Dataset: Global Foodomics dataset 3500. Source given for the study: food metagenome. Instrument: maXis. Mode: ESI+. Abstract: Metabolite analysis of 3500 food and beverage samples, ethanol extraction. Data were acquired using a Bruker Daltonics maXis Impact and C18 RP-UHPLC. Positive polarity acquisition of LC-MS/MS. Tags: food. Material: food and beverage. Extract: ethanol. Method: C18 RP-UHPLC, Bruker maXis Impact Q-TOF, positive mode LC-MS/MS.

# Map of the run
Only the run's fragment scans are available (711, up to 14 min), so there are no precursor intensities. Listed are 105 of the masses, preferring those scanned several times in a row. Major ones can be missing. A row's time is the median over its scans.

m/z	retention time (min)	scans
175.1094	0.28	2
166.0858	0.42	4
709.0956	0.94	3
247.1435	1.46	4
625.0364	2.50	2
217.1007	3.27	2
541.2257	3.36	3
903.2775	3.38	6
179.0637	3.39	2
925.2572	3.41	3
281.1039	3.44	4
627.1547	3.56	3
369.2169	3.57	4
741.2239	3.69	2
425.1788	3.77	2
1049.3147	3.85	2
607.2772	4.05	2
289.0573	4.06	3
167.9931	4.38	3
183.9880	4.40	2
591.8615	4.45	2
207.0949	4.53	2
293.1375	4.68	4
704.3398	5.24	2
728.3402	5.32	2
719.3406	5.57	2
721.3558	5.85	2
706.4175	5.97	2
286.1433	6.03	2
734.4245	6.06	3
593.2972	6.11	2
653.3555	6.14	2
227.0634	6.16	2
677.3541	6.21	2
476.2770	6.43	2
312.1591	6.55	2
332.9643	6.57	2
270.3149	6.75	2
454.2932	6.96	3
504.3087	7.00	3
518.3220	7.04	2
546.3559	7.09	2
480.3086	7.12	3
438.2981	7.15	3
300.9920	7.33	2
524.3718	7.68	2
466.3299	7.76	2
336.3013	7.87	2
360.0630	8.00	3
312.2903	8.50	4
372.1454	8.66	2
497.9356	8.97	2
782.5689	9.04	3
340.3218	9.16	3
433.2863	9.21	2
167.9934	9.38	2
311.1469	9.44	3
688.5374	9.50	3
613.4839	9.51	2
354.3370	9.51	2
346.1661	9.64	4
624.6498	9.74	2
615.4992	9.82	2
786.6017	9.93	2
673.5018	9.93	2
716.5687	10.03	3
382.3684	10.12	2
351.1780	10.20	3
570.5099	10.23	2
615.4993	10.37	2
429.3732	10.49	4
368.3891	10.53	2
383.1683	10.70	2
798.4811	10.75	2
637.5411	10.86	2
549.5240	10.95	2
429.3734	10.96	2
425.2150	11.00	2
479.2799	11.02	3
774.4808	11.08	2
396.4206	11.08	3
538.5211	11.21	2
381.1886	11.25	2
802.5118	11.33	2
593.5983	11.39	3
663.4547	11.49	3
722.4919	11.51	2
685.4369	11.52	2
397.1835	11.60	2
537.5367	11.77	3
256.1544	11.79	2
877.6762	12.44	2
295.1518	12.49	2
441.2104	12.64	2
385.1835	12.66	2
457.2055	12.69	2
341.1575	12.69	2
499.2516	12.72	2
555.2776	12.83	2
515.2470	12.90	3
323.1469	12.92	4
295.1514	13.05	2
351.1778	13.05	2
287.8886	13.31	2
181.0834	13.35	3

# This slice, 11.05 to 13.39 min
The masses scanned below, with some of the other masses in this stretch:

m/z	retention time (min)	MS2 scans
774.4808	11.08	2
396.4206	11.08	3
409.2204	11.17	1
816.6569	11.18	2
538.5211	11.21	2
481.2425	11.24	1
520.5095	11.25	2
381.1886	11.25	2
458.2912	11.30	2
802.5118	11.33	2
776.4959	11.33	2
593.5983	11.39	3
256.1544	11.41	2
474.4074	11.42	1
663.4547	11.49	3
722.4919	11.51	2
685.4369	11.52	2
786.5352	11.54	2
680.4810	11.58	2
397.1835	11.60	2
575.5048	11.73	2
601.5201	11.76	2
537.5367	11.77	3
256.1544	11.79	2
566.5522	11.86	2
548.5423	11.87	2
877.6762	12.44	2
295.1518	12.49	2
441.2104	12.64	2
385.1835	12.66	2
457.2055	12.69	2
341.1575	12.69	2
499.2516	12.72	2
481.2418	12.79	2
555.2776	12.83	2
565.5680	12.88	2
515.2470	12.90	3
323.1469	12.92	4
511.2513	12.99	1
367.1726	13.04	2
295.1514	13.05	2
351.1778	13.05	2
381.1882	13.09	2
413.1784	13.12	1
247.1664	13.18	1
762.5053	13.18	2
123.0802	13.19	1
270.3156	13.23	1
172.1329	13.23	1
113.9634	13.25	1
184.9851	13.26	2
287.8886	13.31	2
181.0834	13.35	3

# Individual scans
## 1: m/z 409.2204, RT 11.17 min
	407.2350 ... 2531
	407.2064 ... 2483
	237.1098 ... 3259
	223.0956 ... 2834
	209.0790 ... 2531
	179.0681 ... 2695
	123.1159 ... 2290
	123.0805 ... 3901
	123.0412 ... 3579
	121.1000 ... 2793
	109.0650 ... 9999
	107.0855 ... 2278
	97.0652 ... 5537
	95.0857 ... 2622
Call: By mass alone: 123.1159 C9H15+, 123.0805 C8H11O+, 109.0650 C7H9O+, 107.0855 C8H11+, 97.0652 C6H9O+, 95.0857 C7H11+. Formula: undetermined. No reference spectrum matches.

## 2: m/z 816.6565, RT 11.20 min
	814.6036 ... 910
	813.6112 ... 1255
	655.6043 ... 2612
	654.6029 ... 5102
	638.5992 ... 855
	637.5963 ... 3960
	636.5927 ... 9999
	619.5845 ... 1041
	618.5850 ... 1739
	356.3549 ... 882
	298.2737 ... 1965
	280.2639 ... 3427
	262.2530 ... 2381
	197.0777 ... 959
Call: Tentatively the lipid HexCer 40:1;O4 (C46H89NO10, [M+H]+).
Fragment ions: 654.6029 = C40H80NO5+; 636.5927 = C40H78NO4+; 298.2737 = C18H36NO2+; 280.2639 = C18H34NO+; 262.2530 = C18H32N+

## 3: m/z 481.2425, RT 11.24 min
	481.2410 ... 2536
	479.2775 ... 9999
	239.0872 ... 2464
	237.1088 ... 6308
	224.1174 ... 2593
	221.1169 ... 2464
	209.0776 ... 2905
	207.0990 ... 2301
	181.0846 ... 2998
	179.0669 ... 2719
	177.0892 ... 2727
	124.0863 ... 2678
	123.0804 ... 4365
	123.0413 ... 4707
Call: By mass alone: 124.0863 C6H10N3+, 123.0804 C8H11O+. Formula: undetermined. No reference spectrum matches.

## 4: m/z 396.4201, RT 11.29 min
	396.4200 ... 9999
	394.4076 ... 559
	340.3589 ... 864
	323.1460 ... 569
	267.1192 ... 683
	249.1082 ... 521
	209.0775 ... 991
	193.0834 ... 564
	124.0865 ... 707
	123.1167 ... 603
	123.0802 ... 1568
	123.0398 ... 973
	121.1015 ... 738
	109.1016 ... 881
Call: Ion formula C26H54NO+; adduct and structure open. This scan alone may not settle the call.

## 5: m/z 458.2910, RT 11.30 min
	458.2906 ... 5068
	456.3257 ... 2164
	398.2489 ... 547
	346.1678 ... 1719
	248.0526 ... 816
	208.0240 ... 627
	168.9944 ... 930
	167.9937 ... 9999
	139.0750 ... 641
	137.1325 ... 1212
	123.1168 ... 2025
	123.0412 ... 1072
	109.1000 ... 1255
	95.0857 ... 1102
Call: By mass alone: 137.1325 C10H17+, 123.1168 C9H15+, 95.0857 C7H11+. Formula: undetermined. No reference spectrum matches.

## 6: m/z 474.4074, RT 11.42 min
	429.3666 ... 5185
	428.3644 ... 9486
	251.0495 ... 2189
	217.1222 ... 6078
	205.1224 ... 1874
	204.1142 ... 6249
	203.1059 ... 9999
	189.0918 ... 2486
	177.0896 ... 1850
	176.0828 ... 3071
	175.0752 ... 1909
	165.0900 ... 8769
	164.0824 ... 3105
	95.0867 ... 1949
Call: Mass differences fit C2H6O to 428.3644. Formula candidates: C27H57NO3P+ 0.09. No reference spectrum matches.

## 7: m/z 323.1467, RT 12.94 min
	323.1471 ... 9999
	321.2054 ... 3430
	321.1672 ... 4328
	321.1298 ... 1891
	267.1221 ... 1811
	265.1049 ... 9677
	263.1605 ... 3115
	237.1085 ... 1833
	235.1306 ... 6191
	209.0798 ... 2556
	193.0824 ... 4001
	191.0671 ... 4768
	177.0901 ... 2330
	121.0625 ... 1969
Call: Ion C15H24NaO6+, likely [M+Na]+ of C15H24O6; structure open. This scan alone may not settle the call.
Fragment ions: 323.1471 = precursor; 267.1221 = C14H19O5+; 265.1049 = C12H18NaO5+; 237.1085 = C11H18NaO4+; 235.1306 = C12H20NaO3+; 209.0798 = C11H13O4+; 193.0824 = C9H14NaO3+; 191.0671 = C9H12NaO3+; 177.0901 = C11H13O2+; 121.0625 = C6H10NaO+

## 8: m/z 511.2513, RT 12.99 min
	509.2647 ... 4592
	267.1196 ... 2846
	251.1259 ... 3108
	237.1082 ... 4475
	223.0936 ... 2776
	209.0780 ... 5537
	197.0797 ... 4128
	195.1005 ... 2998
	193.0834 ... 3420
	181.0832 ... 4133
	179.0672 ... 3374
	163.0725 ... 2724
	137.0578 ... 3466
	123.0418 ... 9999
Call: Ion formula probably C22H35N6O8+. This spectrum alone may not be enough to confirm it.
Fragment ions: 267.1196 = C10H15N6O3+; 251.1259 = C12H17N3O3+•; 223.0936 = C8H11N6O2+; 209.0780 = C7H9N6O2+; 197.0797 = C10H13O4+; 195.1005 = C11H15O3+; 193.0834 = C7H9N6O+; 181.0832 = C6H9N6O+; 179.0672 = C6H7N6O+; 163.0725 = C6H7N6+; 137.0578 = C6H7N3O+•
Structure candidates for C22H34N6O8 [M+H]+, most likely first: CC(NC(=O)C1CCCN1C(=O)CNC(=O)C1CC(O)CN1C(=O)C1CCCN1C(=O)CN)C(=O)O 0.52; none of these 0.48

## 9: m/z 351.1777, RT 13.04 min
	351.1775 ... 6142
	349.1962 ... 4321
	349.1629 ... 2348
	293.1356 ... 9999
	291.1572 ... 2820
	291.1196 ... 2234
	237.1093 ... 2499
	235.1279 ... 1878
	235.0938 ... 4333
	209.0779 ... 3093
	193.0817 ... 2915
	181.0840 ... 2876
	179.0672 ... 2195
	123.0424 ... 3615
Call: Ion C17H28NaO6+, likely [M+Na]+ of C17H28O6; structure open.
Fragment ions: 351.1775 = precursor; 293.1356 = C14H22NaO5+; 291.1572 = C15H24NaO4+; 291.1196 = C14H20NaO5+; 237.1093 = C11H18NaO4+; 235.0938 = C11H16NaO4+; 209.0779 = C9H14NaO4+; 181.0840 = C8H14NaO3+; 179.0672 = C8H12NaO3+

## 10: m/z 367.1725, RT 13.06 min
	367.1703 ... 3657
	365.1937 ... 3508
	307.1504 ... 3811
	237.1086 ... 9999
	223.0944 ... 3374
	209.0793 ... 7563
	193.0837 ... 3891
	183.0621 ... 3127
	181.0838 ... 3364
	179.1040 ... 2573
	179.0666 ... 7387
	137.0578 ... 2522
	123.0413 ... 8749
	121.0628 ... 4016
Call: Ion formula probably C17H28NaO7+. This ion alone may not settle the call.
Fragment ions: 367.1703 = precursor; 307.1504 = C15H24NaO5+; 237.1086 = C11H18NaO4+; 223.0944 = C10H16NaO4+; 193.0837 = C9H14NaO3+; 183.0621 = C7H12NaO4+; 181.0838 = C8H14NaO3+; 179.1040 = C9H16NaO2+; 179.0666 = C8H12NaO3+; 137.0578 = C6H10NaO2+; 121.0628 = C6H10NaO+

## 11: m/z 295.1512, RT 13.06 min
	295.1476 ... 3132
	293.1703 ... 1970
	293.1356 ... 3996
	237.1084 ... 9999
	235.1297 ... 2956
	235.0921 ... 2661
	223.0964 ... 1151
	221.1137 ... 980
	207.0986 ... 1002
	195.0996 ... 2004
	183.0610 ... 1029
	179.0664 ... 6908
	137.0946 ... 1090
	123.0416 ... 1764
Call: Ion formula probably C14H24NaO5+.

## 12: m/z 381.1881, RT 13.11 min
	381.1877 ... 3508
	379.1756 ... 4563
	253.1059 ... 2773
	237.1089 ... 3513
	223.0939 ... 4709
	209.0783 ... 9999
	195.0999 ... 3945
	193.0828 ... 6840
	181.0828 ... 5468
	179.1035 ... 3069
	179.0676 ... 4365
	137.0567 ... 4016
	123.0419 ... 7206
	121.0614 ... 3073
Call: Ion C18H30NaO7+, likely [M+Na]+ of C18H30O7; structure open. This scan alone may not settle the call.
Fragment ions: 381.1877 = precursor; 253.1059 = C13H17O5+; 237.1089 = C11H18NaO4+; 223.0939 = C10H16NaO4+; 209.0783 = C9H14NaO4+; 193.0828 = C9H14NaO3+; 181.0828 = C8H14NaO3+; 179.1035 = C9H16NaO2+; 179.0676 = C8H12NaO3+; 137.0567 = C6H10NaO2+; 121.0614 = C6H10NaO+

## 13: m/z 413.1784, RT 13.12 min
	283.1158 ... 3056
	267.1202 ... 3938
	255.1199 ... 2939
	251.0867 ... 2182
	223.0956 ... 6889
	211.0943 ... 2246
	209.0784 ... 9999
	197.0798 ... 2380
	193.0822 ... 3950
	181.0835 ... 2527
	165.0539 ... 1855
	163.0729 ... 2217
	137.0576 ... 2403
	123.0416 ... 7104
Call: Ion C18H30NaO9+, likely [M+Na]+ of C18H30O9; structure open. This scan alone may not settle the call.
Fragment ions: 267.1202 = C12H20NaO5+; 255.1199 = C11H20NaO5+; 223.0956 = C12H15O4+; 211.0943 = C9H16NaO4+; 209.0784 = C9H14NaO4+; 197.0798 = C10H13O4+; 193.0822 = C9H14NaO3+; 181.0835 = C8H14NaO3+; 165.0539 = C9H9O3+; 163.0729 = C8H12NaO2+; 137.0576 = C6H10NaO2+

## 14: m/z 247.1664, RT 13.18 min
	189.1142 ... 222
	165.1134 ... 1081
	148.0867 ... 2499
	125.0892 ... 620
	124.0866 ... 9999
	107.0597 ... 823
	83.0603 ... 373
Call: Ion formula probably C12H19N6+.
Fragment ions: 165.1134 = C8H13N4+; 148.0867 = C8H10N3+; 124.0866 = C6H10N3+; 107.0597 = C6H7N2+

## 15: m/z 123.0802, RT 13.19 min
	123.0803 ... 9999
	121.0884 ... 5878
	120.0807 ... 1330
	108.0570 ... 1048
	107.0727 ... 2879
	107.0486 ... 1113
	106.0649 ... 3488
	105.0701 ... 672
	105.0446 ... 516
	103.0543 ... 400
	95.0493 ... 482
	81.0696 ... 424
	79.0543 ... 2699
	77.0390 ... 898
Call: Mass differences fit H2O to 105.0701, C2H6O to 77.0390. By mass alone: 105.0701 C8H9+, 95.0493 C6H7O+, 81.0696 C6H9+, 79.0543 C6H7+, 77.0390 C6H5+. Formula: undetermined. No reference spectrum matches.

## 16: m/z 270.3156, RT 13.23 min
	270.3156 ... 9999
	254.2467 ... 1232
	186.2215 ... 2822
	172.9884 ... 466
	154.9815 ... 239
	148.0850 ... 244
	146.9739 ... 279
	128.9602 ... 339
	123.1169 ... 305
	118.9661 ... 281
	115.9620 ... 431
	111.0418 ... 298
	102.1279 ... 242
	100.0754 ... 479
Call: Ion formula C18H40N+; adduct and structure open.

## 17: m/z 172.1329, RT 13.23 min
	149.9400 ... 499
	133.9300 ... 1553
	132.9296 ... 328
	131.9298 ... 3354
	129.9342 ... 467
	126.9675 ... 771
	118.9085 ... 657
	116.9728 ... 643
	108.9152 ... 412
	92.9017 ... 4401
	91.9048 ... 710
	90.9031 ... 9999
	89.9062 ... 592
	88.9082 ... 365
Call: Ion formula probably C9H18NO2+. Some main peaks are unassigned, so the spectrum may be mixed.

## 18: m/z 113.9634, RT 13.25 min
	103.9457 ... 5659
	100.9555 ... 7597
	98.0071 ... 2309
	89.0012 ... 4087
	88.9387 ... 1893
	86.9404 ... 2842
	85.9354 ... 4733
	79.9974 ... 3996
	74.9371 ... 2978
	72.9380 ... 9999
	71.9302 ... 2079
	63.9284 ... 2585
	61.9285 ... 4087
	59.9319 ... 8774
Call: Likely inorganic or metal-containing ion.

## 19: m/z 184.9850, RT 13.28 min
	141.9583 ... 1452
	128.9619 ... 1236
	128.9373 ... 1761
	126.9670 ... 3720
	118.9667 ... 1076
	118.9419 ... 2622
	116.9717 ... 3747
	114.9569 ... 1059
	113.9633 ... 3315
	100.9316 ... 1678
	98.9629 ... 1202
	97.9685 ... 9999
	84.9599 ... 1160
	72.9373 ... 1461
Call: Likely inorganic or metal-containing ion.

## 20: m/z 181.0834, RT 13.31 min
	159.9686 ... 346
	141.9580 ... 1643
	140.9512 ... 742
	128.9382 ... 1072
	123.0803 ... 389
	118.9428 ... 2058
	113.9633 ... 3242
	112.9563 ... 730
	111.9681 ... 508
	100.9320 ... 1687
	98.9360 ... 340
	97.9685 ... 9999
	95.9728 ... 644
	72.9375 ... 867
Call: Likely inorganic or metal-containing ion.

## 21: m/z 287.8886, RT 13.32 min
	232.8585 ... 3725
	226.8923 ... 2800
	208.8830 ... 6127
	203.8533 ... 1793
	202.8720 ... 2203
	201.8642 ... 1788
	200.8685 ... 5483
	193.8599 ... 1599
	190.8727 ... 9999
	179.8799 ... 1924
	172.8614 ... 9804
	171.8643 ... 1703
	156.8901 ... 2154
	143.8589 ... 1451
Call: Likely inorganic or metal-containing ion.

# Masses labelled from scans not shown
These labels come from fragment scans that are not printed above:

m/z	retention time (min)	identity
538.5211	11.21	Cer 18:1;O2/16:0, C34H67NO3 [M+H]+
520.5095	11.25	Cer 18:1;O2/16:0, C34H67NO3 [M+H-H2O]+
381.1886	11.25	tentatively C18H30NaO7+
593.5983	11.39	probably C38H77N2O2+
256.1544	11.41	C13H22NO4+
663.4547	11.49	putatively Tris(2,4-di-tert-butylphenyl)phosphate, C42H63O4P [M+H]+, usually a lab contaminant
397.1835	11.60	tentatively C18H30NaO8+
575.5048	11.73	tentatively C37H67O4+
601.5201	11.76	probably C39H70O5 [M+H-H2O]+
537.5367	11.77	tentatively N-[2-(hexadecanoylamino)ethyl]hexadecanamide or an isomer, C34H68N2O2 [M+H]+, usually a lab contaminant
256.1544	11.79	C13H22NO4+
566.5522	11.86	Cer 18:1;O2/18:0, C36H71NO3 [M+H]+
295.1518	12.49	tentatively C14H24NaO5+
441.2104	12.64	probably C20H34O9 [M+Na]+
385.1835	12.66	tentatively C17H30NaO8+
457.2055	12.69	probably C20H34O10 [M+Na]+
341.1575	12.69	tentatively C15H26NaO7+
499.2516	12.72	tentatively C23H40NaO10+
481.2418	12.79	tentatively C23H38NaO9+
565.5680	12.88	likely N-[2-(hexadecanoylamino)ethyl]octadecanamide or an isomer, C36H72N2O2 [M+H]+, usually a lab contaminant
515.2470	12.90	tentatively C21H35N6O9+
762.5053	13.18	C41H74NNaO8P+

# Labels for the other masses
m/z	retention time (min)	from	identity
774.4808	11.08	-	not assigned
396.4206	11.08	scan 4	probably C26H54NO+
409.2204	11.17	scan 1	not assigned
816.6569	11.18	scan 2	tentatively HexCer 40:1;O4, C46H89NO10 [M+H]+
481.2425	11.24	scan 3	not assigned
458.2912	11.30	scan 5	not assigned
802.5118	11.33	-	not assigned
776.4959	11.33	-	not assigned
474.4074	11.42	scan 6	not assigned
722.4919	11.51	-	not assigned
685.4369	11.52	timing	probably [M+Na]+ of the molecule that gives 663.4547 (putatively Tris(2,4-di-tert-butylphenyl)phosphate), usually a lab contaminant
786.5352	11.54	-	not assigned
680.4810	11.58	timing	probably [M+NH4]+ of the molecule that gives 663.4547 (putatively Tris(2,4-di-tert-butylphenyl)phosphate), usually a lab contaminant
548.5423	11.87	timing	probably [M+H-H2O]+ of the molecule that gives 566.5522 (Cer 18:1;O2/18:0)
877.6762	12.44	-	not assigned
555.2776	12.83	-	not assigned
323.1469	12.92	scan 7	probably C15H24O6 [M+Na]+
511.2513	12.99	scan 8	tentatively C22H35N6O8+
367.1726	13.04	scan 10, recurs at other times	tentatively C17H28NaO7+ (perhaps background, or a peak's tail)
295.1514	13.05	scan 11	tentatively C14H24NaO5+
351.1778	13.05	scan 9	probably C17H28O6 [M+Na]+
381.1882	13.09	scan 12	probably C18H30O7 [M+Na]+
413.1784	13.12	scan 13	probably C18H30O9 [M+Na]+
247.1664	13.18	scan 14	tentatively C12H19N6+
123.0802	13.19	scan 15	not assigned
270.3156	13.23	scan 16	probably C18H40N+
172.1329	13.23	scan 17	tentatively C9H18NO2+ (the spectrum may be mixed)
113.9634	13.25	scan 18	probably an inorganic or metal-containing ion
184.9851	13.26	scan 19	probably an inorganic or metal-containing ion
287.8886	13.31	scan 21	probably an inorganic or metal-containing ion
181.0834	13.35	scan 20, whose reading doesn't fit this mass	not assigned

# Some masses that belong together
- At 11.49 min, 3 masses probably come from one molecule, putatively Tris(2,4-di-tert-butylphenyl)phosphate (C42H63O4P), usually a lab contaminant: 663.4547 [M+H]+, 685.4369 [M+Na]+ and 680.4810 [M+NH4]+.
- At 11.86 min, 2 masses probably come from one molecule, Cer 18:1;O2/18:0 (C36H71NO3): 566.5522 [M+H]+ and 548.5423 [M+H-H2O]+.